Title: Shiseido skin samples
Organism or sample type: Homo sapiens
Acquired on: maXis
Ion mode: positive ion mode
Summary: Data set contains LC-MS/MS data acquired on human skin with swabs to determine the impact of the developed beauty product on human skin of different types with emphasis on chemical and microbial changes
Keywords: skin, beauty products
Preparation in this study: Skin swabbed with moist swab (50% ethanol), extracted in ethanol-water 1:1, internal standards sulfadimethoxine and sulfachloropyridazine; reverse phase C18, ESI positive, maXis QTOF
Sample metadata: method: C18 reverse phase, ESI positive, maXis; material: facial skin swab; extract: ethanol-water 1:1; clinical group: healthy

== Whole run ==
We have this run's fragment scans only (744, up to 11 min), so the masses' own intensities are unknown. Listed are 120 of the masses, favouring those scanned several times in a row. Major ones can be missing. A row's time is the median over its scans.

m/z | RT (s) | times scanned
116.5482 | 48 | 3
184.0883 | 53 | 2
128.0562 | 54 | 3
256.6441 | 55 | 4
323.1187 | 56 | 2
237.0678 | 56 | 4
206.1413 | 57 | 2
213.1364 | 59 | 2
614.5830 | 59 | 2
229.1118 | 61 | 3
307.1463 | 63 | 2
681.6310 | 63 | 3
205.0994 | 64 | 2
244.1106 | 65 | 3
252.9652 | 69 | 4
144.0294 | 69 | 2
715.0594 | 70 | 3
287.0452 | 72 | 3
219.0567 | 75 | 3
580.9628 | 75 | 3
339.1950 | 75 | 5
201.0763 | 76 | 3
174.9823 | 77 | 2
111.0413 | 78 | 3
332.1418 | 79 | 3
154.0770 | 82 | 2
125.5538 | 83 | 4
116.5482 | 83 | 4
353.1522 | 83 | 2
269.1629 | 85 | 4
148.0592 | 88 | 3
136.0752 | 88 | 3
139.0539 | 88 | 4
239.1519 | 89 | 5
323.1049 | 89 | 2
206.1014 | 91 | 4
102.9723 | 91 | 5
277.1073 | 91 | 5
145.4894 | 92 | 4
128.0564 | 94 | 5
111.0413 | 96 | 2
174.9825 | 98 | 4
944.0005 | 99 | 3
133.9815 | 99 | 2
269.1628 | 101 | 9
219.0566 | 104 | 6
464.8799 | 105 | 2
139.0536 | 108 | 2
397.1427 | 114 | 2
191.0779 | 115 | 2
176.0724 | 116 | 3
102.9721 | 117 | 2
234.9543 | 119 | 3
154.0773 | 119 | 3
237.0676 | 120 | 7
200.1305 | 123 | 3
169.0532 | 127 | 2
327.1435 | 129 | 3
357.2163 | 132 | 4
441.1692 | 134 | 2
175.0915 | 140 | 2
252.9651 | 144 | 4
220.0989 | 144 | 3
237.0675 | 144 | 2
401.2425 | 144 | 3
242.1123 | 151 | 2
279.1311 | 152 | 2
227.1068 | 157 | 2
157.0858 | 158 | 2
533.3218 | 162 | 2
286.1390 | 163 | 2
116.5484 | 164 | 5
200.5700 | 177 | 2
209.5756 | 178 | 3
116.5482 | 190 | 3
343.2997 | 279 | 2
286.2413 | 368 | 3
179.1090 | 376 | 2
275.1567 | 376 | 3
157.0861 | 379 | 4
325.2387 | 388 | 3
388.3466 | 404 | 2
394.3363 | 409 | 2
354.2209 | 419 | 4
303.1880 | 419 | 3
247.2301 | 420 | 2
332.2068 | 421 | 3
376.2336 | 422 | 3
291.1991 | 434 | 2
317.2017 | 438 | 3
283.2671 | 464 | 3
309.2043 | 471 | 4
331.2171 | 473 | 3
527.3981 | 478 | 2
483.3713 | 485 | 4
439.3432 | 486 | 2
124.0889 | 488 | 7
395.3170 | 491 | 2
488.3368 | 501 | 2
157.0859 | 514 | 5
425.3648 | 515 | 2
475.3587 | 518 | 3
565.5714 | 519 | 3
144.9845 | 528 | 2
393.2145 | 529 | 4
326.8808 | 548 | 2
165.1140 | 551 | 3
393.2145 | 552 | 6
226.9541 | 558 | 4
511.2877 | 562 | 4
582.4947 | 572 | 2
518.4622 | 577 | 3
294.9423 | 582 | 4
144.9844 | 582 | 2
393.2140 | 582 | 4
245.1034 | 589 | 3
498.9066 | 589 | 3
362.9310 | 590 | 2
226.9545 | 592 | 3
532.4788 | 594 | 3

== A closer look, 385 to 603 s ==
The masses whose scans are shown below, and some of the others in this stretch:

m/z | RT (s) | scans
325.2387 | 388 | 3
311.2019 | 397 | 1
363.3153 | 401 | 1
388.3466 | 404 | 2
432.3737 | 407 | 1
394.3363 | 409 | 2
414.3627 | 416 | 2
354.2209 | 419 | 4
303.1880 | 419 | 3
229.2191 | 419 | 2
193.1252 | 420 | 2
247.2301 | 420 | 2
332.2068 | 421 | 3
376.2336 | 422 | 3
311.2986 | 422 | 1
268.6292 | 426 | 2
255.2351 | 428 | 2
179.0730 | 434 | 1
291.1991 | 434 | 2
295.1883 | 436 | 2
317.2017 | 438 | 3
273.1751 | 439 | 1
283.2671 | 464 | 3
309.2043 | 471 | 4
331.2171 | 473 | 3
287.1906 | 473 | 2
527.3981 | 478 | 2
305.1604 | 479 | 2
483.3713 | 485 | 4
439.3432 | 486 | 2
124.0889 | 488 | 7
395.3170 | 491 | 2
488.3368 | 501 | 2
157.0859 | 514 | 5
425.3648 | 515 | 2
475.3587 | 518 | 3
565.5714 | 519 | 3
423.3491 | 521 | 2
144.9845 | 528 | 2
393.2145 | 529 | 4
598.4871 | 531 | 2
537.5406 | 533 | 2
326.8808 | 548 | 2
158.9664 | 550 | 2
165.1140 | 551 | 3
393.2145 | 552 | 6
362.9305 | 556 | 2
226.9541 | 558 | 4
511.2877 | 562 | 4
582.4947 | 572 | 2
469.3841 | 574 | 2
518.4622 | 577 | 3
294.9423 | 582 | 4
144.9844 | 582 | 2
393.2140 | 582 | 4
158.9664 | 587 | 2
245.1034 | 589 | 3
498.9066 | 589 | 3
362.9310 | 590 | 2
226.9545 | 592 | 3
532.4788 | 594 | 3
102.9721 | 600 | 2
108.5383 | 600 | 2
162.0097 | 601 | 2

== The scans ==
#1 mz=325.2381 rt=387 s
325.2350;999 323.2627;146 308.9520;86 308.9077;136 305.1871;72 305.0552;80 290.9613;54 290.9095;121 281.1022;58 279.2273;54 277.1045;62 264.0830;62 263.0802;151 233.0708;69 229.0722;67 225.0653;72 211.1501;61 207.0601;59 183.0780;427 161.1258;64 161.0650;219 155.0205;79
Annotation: Ion formula C17H34NaO4+; adduct and structure open. This ion alone may not settle the call. Some main peaks are unassigned, so the spectrum may be mixed.

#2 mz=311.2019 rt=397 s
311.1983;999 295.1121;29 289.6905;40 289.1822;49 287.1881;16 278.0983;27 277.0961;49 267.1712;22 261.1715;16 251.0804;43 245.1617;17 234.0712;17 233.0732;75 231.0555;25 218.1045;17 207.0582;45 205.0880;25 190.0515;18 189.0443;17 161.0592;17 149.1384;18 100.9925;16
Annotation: Small ions: 149.1384 C5H17N4O+.

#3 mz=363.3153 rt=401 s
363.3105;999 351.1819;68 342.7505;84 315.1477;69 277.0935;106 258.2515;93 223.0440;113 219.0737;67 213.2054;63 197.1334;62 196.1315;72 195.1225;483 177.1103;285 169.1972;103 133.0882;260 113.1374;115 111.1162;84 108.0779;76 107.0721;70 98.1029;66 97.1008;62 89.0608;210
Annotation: Best ion formula, uncertain: C20H43O5+. This scan alone may not settle the call.

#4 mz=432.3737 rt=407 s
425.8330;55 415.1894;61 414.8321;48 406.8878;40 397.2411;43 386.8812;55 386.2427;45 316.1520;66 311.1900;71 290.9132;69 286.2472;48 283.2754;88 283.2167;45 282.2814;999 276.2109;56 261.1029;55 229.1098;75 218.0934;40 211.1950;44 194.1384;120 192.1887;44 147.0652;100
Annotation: Formula candidates: C24H50NO5+, score 0.11.

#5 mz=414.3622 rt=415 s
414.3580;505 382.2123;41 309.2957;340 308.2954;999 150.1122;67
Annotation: Best ion formula, uncertain: C24H48NO4+. This scan alone may not settle the call. (p = 0.69).
Fragment ions: 150.1122 C6H16NO3+; 308.2954 C20H38NO+; 414.3580 C24H48NO4+ (precursor)

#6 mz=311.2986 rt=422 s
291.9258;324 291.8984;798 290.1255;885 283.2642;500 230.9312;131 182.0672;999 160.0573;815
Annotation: Best ion formula, uncertain: C20H39O2+. This scan alone may not settle the call. Some main peaks are unassigned, so the spectrum may be mixed.

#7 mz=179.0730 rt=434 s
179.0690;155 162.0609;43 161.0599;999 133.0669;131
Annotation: Tentatively 4-Methoxycinnamic acid, COc1ccc(C=CC(=O)O)cc1 (C10H10O3, [M+H]+). (p = 0.68). Likely class: Cinnamic acids and derivatives.
Fragment ions: 161.0599 C10H9O2+; 179.0690 C10H11O3+ (precursor)
Ranked candidates for C10H10O3 [M+H]+: 4-Methoxycinnamic acid, COc1ccc(C=CC(=O)O)cc1 (0.68); other (0.32)

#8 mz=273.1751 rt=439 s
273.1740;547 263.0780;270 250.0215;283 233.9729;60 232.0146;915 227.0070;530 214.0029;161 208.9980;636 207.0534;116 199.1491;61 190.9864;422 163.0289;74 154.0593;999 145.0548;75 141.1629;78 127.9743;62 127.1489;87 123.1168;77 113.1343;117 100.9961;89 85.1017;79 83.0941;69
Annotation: Small ions: 141.1629 C10H21+, 127.1489 C9H19+, 113.1343 C8H17+, 85.1017 C6H13+.

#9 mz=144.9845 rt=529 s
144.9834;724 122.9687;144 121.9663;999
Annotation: Best ion formula, uncertain: C5H2N2NaS+. This scan alone may not settle the call. Some main peaks are unassigned, so the spectrum may be mixed.

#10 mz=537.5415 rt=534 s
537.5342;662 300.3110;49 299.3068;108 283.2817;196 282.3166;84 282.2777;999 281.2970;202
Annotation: Tentatively N-[2-(hexadecanoylamino)ethyl]hexadecanamide, CCCCCCCCCCCCCCCC(=O)NCCNC(=O)CCCCCCCCCCCCCCC or a related isomer (C34H68N2O2, [M+H]+). (p = 0.64). Likely class: Fatty Acyls.
Fragment ions: 281.2970 C18H37N2+; 282.2777 C18H36NO+; 282.3166 C19H40N+; 299.3068 C18H39N2O+; 537.5342 C34H69N2O2+ (precursor)

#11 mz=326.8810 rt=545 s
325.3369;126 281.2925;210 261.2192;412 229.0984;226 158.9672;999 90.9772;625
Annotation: Likely inorganic or metal-containing ion. This scan alone may not settle the call. (p = 0.72)

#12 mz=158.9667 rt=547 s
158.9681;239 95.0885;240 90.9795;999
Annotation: Likely salt cluster ion. This scan alone may not settle the call. (p = 0.93)

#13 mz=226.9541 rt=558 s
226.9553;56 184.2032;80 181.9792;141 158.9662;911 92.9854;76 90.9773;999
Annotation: Likely salt cluster ion. This scan alone may not settle the call. (p = 0.90)

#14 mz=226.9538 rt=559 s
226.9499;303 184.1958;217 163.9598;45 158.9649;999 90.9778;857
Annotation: Likely salt cluster ion. (p = 0.80)

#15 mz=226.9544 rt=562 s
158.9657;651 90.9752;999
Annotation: Likely salt cluster ion. This scan alone may not settle the call. (p = 0.94)

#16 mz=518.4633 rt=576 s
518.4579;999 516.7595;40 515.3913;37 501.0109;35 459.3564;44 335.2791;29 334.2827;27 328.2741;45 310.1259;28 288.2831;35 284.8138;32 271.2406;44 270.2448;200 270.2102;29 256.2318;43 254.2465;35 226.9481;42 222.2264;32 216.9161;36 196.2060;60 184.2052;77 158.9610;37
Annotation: Formula candidates: C33H60NO3+, score 0.13.

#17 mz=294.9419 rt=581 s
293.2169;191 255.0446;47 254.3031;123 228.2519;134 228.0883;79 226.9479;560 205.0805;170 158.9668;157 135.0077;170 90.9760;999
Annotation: Likely salt cluster ion. (p = 0.80)

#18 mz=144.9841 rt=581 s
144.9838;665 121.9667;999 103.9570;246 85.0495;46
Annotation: Ion formula C5H2N2NaS+; adduct and structure open. This scan alone may not settle the call. Some main peaks are unassigned, so the spectrum may be mixed.

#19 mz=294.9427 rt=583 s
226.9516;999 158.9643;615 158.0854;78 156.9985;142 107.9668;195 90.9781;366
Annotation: Likely salt cluster ion: C4O4F6Na3+. (p = 0.97)

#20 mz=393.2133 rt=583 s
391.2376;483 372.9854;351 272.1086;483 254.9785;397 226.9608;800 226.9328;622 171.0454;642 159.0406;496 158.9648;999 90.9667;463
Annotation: Best ion formula, uncertain: C16H34NaO9+. This ion alone may not settle the call.

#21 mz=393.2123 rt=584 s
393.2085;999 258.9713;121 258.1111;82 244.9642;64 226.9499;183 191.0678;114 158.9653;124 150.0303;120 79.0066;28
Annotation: Best ion formula, uncertain: C16H34NaO9+. This ion alone may not settle the call.

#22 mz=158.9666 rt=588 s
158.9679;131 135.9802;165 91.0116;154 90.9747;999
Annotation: Likely salt cluster ion. This scan alone may not settle the call. (p = 0.93)

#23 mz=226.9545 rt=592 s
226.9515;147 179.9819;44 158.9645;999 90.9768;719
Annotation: Likely salt cluster ion. This scan alone may not settle the call. (p = 0.93)

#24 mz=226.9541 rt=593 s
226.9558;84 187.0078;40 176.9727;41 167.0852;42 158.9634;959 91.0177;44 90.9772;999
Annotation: Likely salt cluster ion. This scan alone may not settle the call. (p = 0.93)

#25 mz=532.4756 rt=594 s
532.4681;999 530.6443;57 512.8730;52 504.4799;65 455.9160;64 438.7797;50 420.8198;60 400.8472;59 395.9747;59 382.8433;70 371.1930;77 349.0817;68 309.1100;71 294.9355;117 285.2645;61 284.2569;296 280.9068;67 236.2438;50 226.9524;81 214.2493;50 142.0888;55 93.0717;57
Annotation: Mass differences fit CO to 504.4799. Small ions: 93.0717 C7H9+.

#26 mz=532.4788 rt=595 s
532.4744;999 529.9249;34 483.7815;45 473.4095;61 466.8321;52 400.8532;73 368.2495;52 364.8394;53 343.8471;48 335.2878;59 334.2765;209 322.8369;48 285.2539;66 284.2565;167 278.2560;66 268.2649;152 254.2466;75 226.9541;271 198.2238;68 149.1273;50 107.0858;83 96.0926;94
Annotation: Mass differences fit C3H9N to 473.4095. Small ions: 149.1273 C6H17N2O2+.

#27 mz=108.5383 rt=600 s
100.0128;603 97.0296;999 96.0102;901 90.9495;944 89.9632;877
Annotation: Likely inorganic or metal-containing ion. This scan alone may not settle the call. (p = 0.73)

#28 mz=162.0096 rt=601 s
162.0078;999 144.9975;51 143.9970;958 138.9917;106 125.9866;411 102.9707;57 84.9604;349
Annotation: Likely inorganic or metal-containing ion. (p = 0.80)

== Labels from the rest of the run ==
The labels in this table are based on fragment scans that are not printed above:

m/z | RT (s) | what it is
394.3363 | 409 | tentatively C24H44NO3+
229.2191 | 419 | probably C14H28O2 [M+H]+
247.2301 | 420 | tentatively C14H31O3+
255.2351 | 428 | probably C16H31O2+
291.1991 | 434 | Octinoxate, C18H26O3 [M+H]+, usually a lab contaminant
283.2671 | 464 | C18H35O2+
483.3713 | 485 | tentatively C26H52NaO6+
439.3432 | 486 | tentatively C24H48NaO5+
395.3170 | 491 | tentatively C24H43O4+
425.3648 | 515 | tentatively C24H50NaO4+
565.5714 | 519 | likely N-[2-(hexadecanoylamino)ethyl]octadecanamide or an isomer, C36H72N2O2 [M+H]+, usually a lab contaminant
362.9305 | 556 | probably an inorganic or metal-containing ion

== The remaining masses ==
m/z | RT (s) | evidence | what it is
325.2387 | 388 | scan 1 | probably C17H34NaO4+ (the spectrum may be mixed)
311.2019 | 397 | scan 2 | unlabelled
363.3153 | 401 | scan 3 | tentatively C20H43O5+
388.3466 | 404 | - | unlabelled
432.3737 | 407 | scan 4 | unlabelled
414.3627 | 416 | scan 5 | tentatively C24H48NO4+
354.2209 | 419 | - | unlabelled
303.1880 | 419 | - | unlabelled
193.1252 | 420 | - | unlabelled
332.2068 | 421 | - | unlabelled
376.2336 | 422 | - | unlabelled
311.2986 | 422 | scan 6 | tentatively C20H39O2+ (the spectrum may be mixed)
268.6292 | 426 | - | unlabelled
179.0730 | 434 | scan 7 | tentatively 4-Methoxycinnamic acid, C10H10O3 [M+H]+
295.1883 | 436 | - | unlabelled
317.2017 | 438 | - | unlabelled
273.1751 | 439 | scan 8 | unlabelled
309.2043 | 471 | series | probably a PEG-type polymer or detergent, in a series 44.026 Da apart in neutral mass
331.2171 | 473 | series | probably a PEG-type polymer or detergent, in a series 44.026 Da apart in neutral mass
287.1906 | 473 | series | probably a PEG-type polymer or detergent, in a series 44.026 Da apart in neutral mass
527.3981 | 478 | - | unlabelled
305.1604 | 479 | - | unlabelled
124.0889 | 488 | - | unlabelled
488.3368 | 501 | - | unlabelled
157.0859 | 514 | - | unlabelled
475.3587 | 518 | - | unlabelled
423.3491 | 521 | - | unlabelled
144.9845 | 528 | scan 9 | tentatively C5H2N2NaS+ (the spectrum may be mixed)
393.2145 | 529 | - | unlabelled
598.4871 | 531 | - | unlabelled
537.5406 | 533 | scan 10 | tentatively N-[2-(hexadecanoylamino)ethyl]hexadecanamide or an isomer, C34H68N2O2 [M+H]+, usually a lab contaminant
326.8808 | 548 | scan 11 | probably an inorganic or metal-containing ion
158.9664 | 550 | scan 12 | probably a salt cluster ion
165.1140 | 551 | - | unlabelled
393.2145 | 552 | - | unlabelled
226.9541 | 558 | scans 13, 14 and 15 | probably a salt cluster ion
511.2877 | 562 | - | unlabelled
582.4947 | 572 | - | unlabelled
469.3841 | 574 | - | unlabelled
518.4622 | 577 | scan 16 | unlabelled
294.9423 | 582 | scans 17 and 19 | probably a salt cluster ion
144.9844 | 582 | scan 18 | probably C5H2N2NaS+ (the spectrum may be mixed)
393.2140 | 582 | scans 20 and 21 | tentatively C16H34NaO9+
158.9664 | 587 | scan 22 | probably a salt cluster ion
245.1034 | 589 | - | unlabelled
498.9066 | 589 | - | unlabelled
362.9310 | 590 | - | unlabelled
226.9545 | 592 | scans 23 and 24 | probably a salt cluster ion
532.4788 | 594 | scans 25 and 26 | unlabelled
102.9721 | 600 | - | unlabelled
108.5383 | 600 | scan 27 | probably an inorganic or metal-containing ion
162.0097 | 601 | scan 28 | probably an inorganic or metal-containing ion